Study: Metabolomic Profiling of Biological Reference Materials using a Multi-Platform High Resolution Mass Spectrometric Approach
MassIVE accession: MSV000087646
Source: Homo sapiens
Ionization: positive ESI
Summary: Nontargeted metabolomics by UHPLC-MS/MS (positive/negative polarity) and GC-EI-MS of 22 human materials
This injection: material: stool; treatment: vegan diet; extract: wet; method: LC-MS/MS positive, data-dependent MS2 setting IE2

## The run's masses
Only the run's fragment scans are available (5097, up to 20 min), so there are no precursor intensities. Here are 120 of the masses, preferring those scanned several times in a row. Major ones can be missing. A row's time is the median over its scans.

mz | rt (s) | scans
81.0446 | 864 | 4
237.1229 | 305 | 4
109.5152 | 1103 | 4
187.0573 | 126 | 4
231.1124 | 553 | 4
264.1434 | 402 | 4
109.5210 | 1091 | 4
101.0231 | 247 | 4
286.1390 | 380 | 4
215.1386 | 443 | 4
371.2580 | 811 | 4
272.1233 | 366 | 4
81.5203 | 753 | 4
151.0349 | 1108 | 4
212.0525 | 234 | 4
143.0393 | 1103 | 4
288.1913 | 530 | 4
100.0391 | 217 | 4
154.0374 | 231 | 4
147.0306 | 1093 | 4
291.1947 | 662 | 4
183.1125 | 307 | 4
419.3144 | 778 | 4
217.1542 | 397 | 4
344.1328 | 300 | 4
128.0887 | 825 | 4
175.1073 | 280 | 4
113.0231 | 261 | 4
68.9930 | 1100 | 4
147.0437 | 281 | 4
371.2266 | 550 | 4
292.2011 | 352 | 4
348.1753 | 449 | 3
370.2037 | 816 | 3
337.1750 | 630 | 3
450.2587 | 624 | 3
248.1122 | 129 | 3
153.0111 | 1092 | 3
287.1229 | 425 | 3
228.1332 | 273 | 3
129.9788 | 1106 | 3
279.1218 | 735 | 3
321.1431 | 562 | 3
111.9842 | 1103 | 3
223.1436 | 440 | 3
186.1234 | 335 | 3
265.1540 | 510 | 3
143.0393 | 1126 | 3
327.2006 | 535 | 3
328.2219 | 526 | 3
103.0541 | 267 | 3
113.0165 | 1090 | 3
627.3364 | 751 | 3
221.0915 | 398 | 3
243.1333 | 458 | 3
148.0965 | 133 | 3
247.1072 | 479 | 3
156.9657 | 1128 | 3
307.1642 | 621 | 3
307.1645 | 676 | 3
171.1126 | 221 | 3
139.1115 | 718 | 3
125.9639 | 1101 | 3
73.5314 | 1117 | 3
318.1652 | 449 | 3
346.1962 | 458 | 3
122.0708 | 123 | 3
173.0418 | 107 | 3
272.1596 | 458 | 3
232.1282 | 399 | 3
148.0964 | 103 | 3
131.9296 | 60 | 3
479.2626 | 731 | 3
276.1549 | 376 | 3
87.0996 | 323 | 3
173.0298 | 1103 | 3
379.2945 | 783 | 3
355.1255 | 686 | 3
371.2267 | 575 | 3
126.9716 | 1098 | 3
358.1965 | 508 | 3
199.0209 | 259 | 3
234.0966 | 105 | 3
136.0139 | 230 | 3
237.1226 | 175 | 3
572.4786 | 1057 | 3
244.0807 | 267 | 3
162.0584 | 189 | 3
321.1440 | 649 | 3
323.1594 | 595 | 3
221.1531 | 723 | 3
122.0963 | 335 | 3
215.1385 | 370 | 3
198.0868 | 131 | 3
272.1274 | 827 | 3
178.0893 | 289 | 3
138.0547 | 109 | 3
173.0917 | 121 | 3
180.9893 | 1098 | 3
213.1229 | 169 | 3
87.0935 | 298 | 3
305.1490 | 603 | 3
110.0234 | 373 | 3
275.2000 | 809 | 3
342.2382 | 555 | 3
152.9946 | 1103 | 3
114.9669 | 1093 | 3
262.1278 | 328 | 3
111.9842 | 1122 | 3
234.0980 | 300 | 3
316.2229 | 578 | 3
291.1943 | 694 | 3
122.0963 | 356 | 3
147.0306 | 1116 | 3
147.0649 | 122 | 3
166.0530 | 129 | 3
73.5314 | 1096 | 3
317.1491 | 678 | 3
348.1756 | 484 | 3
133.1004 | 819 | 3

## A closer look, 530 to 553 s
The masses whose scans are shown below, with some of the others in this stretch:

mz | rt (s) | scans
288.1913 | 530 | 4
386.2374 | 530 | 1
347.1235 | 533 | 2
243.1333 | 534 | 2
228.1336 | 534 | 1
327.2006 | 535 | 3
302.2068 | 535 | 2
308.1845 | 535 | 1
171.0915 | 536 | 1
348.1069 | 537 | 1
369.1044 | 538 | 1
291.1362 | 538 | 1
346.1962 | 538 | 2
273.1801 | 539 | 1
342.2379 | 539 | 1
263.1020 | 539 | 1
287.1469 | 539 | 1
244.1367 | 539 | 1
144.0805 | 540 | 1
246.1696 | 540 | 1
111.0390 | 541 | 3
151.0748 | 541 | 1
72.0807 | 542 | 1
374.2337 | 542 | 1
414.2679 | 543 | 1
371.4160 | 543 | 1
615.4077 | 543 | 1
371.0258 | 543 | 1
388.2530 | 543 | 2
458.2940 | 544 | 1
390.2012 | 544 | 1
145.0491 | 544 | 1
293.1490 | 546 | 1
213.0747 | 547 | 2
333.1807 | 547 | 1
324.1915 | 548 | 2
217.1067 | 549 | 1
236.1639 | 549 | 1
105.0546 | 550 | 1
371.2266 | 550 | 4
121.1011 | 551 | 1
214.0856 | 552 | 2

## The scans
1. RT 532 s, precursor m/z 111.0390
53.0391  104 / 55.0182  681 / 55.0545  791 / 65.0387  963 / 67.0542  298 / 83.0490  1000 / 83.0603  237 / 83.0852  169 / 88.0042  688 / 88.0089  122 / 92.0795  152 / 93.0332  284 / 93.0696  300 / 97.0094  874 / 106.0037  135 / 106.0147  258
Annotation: Unassigned.

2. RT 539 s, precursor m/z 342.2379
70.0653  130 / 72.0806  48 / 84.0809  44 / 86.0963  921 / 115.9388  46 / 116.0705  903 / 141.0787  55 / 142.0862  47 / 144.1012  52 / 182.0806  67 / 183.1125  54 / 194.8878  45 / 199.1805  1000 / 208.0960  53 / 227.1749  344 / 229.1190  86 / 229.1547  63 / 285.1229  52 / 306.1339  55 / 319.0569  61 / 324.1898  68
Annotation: [M+H]+ of C17H31N3O4; a weak lead is Ile-Ile-Pro, CCC(C)C(N)C(=O)NC(C(=O)N1CCCC1C(=O)O)C(C)CC or something close to it. Class: Carboxylic acids and derivatives.
Peaks:
  70.0653 C4H8N+
  72.0806 C4H10N+
  84.0809 C5H10N+
  86.0963 C5H12N+
  116.0705 C5H10NO2+
  142.0862 C7H12NO2+
  144.1012 C7H14NO2+
  182.0806 C9H12NO3+
  183.1125 C9H15N2O2+
  199.1805 C11H23N2O+
  227.1749 C12H23N2O2+
  229.1547 C11H21N2O3+
Candidates for C17H31N3O4 [M+H]+, with the chance of each:
  Ile-Ile-Pro, CCC(C)C(N)C(=O)NC(C(=O)N1CCCC1C(=O)O)C(C)CC, p=0.25
  Ile-Leu-Pro, CCC(C)C(N)C(=O)NC(CC(C)C)C(=O)N1CCCC1C(=O)O, p=0.08
  Leu-Ile-Pro, CCC(C)C(NC(=O)C(N)CC(C)C)C(=O)N1CCCC1C(=O)O, p=0.05
  Leu-Leu-Pro, CC(C)CC(N)C(=O)NC(CC(C)C)C(=O)N1CCCC1C(=O)O, p=0.05
  not listed, p=0.57

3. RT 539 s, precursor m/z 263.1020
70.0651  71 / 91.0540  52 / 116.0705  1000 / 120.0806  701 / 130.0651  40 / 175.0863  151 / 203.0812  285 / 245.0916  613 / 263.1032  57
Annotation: [M+H]+ of C13H14N2O4; a weak lead is O=C(O)CC1NC(=O)C(Cc2ccccc2)NC1=O or something close to it. Class: Carboxylic acids and derivatives.
Peaks:
  70.0651 C4H8N+
  91.0540 C7H7+
  116.0705 C5H10NO2+
  120.0806 C8H10N+
  130.0651 C9H8N+
  175.0863 C10H11N2O+ (loss of C3H4O3)
  203.0812 C11H11N2O2+ (loss of C2H4O2)
  245.0916 C13H13N2O3+ (loss of H2O)
  263.1032 C13H15N2O4+ (precursor)

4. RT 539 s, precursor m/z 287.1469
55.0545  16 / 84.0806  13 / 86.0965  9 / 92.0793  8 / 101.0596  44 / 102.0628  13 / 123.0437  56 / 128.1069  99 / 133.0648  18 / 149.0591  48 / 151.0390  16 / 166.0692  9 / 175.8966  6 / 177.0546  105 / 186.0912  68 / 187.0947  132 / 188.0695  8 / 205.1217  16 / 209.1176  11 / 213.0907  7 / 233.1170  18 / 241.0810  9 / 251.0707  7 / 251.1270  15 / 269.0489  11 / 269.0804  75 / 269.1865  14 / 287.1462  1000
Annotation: Ion formula probably C17H20NO3+. The selected precursor is its M+1 isotope peak.

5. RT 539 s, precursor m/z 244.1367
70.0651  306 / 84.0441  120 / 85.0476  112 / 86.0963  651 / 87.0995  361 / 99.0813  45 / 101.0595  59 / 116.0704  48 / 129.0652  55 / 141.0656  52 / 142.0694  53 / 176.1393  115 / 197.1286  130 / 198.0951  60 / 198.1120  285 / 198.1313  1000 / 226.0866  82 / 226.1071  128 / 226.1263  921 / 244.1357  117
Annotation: Composition C11H19N2O4+; not identified further. The selected precursor is its M+1 isotope peak.

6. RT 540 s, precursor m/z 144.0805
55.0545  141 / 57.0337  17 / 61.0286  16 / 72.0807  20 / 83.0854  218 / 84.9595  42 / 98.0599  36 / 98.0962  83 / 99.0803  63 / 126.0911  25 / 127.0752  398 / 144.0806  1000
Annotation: Ion formula probably C10H10N+. Possibly formed in the source.

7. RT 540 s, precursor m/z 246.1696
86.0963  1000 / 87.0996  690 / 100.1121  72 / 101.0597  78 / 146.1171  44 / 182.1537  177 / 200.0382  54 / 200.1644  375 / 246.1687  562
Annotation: Composition C12H24NO4+; not identified further. Class: Carboxylic acids and derivatives.
Peaks:
  86.0963 C5H12N+
  100.1121 C6H14N+
  101.0597 C5H9O2+
  146.1171 C7H16NO2+
  182.1537 C11H20NO+ (loss of CH2O2 + H2O)
  200.1644 C11H22NO2+ (loss of CH2O2)
  246.1687 C12H24NO4+ (precursor)

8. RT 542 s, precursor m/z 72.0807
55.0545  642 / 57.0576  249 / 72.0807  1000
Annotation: Ion C4H10N+, likely [M+H]+ of C4H9N; structure open.
Peaks:
  55.0545 C4H7+ (loss of NH3)
  72.0807 C4H10N+ (precursor)
Candidates, with the chance of each:
  Pyrrolidine, C1CCNC1 as [M+H]+, p=0.38
  1-amino-2-methylpropan-2-ol, CC(C)(O)CN as [M+H-H2O]+, p=0.05
  not listed, p=0.57

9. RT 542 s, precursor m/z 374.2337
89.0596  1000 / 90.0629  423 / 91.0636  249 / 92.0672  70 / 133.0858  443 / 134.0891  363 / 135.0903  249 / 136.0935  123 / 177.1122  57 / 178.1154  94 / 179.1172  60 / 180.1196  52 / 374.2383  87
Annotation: By mass alone: 133.0858 C6H13O3+, 89.0596 C4H9O2+.

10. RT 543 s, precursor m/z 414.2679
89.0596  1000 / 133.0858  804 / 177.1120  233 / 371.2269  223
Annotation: Composition C18H40NO9+; not identified further. Class: Organooxygen compounds.
Peaks:
  89.0596 C4H9O2+
  133.0858 C6H13O3+
  177.1120 C8H17O4+
  371.2269 C16H35O9+ (loss of C2H5N)
Candidates, with the chance of each:
  C=COCCOCCOCCOCCOCCOCCOCCOCCO as [M+NH4]+, p=0.45
  NCCOCCOCCOCCOCCOCCOCCOCCOCCO as [M+H]+, p=0.21
  CCCC(=O)OCCOCCOCCOCCOCCOCCOCCO as [M+NH4]+, p=0.04
  not listed, p=0.30

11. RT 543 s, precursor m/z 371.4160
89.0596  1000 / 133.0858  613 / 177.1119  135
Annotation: By mass alone: 133.0858 C6H13O3+, 89.0596 C4H9O2+.

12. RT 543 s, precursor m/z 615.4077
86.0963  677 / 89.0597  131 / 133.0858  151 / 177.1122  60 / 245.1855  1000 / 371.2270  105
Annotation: By mass alone: 133.0858 C6H13O3+, 89.0597 C4H9O2+, 86.0963 C5H12N+.

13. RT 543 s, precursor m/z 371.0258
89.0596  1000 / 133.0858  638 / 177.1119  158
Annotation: By mass alone: 133.0858 C6H13O3+, 89.0596 C4H9O2+. Candidate ion formulas, none certain: C9H18NaO10P2+ 0.41.

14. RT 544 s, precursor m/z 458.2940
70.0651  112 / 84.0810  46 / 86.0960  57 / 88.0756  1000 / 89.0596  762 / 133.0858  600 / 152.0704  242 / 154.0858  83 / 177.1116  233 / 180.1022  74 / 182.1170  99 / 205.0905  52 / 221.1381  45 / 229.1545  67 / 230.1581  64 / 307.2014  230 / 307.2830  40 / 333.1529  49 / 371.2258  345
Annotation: Ion formula probably C20H44NO10+. This ion alone may not settle the call.
Peaks:
  70.0651 C4H8N+
  84.0810 C5H10N+
  86.0960 C5H12N+
  88.0756 C4H10NO+
  89.0596 C4H9O2+
  133.0858 C6H13O3+
  152.0704 C8H10NO2+
  154.0858 C8H12NO2+
  177.1116 C8H17O4+
  180.1022 C10H14NO2+
  182.1170 C10H16NO2+
  221.1381 C10H21O5+
  371.2258 C16H35O9+ (loss of C4H9NO)

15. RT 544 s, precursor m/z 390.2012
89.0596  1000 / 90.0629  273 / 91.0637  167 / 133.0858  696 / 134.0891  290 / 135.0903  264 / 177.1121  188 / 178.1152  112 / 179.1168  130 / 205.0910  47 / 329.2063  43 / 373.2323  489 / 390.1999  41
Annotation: Ion formula probably C20H28N3O5+. This ion alone may not settle the call.
Peaks:
  179.1168 C10H15N2O+
  390.1999 C20H28N3O5+ (precursor)

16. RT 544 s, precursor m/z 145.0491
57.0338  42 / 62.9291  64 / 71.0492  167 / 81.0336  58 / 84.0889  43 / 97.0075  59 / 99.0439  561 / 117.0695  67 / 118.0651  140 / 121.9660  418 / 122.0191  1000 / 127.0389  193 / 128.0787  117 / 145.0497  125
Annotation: Composition C6H9O4+; not identified further. Some main peaks are unassigned, so the spectrum may be mixed.

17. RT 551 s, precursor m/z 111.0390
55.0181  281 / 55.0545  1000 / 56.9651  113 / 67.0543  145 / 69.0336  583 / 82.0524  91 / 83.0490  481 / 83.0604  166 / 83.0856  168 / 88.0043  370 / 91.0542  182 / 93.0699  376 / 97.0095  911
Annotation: Not annotated.

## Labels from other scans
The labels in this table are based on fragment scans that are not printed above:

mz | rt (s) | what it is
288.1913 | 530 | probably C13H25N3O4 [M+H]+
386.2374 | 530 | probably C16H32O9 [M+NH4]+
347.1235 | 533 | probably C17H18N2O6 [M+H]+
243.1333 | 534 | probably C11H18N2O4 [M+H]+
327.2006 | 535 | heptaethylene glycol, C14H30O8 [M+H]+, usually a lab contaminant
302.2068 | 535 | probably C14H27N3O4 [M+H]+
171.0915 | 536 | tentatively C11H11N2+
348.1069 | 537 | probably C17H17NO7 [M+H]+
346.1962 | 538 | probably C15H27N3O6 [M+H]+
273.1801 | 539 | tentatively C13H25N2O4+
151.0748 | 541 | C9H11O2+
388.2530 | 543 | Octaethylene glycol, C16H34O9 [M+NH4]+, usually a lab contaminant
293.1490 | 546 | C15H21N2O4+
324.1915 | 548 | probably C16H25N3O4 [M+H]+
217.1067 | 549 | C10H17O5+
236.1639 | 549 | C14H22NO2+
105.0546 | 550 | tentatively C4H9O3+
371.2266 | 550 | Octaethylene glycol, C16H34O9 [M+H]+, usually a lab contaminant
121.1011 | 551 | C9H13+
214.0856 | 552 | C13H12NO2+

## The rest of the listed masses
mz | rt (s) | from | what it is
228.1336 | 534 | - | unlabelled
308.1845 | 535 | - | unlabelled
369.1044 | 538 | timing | probably [M+Na]+ of the molecule that gives 347.1235 (C17H18N2O6)
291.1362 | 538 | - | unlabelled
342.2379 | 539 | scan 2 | tentatively Ile-Ile-Pro or an isomer, C17H31N3O4 [M+H]+
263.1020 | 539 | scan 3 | tentatively O=C(O)CC1NC(=O)C(Cc2ccccc2)NC1=O or an isomer, C13H14N2O4 [M+H]+
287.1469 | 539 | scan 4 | perhaps an isotope peak of C17H20NO3+
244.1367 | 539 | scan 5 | perhaps an isotope peak of C11H19N2O4+
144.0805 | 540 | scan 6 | tentatively C10H10N+
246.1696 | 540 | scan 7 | C12H24NO4+
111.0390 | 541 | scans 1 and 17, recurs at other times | unlabelled (perhaps background, or a peak's tail)
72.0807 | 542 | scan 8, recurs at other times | probably C4H9N [M+H]+ (perhaps background, or a peak's tail)
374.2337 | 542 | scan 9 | unlabelled
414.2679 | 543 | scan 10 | C18H40NO9+
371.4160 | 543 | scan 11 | unlabelled
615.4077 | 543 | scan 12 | unlabelled
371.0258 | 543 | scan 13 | unlabelled
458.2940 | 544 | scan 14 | tentatively C20H44NO10+
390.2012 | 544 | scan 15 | tentatively C20H28N3O5+
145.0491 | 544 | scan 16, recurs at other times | probably C6H9O4+ (the spectrum may be mixed) (perhaps background, or a peak's tail)
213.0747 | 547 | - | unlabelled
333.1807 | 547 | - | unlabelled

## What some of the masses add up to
- At 533 s, 2 masses probably come from one molecule, C17H18N2O6: 347.1235 [M+H]+ and 369.1044 [M+Na]+.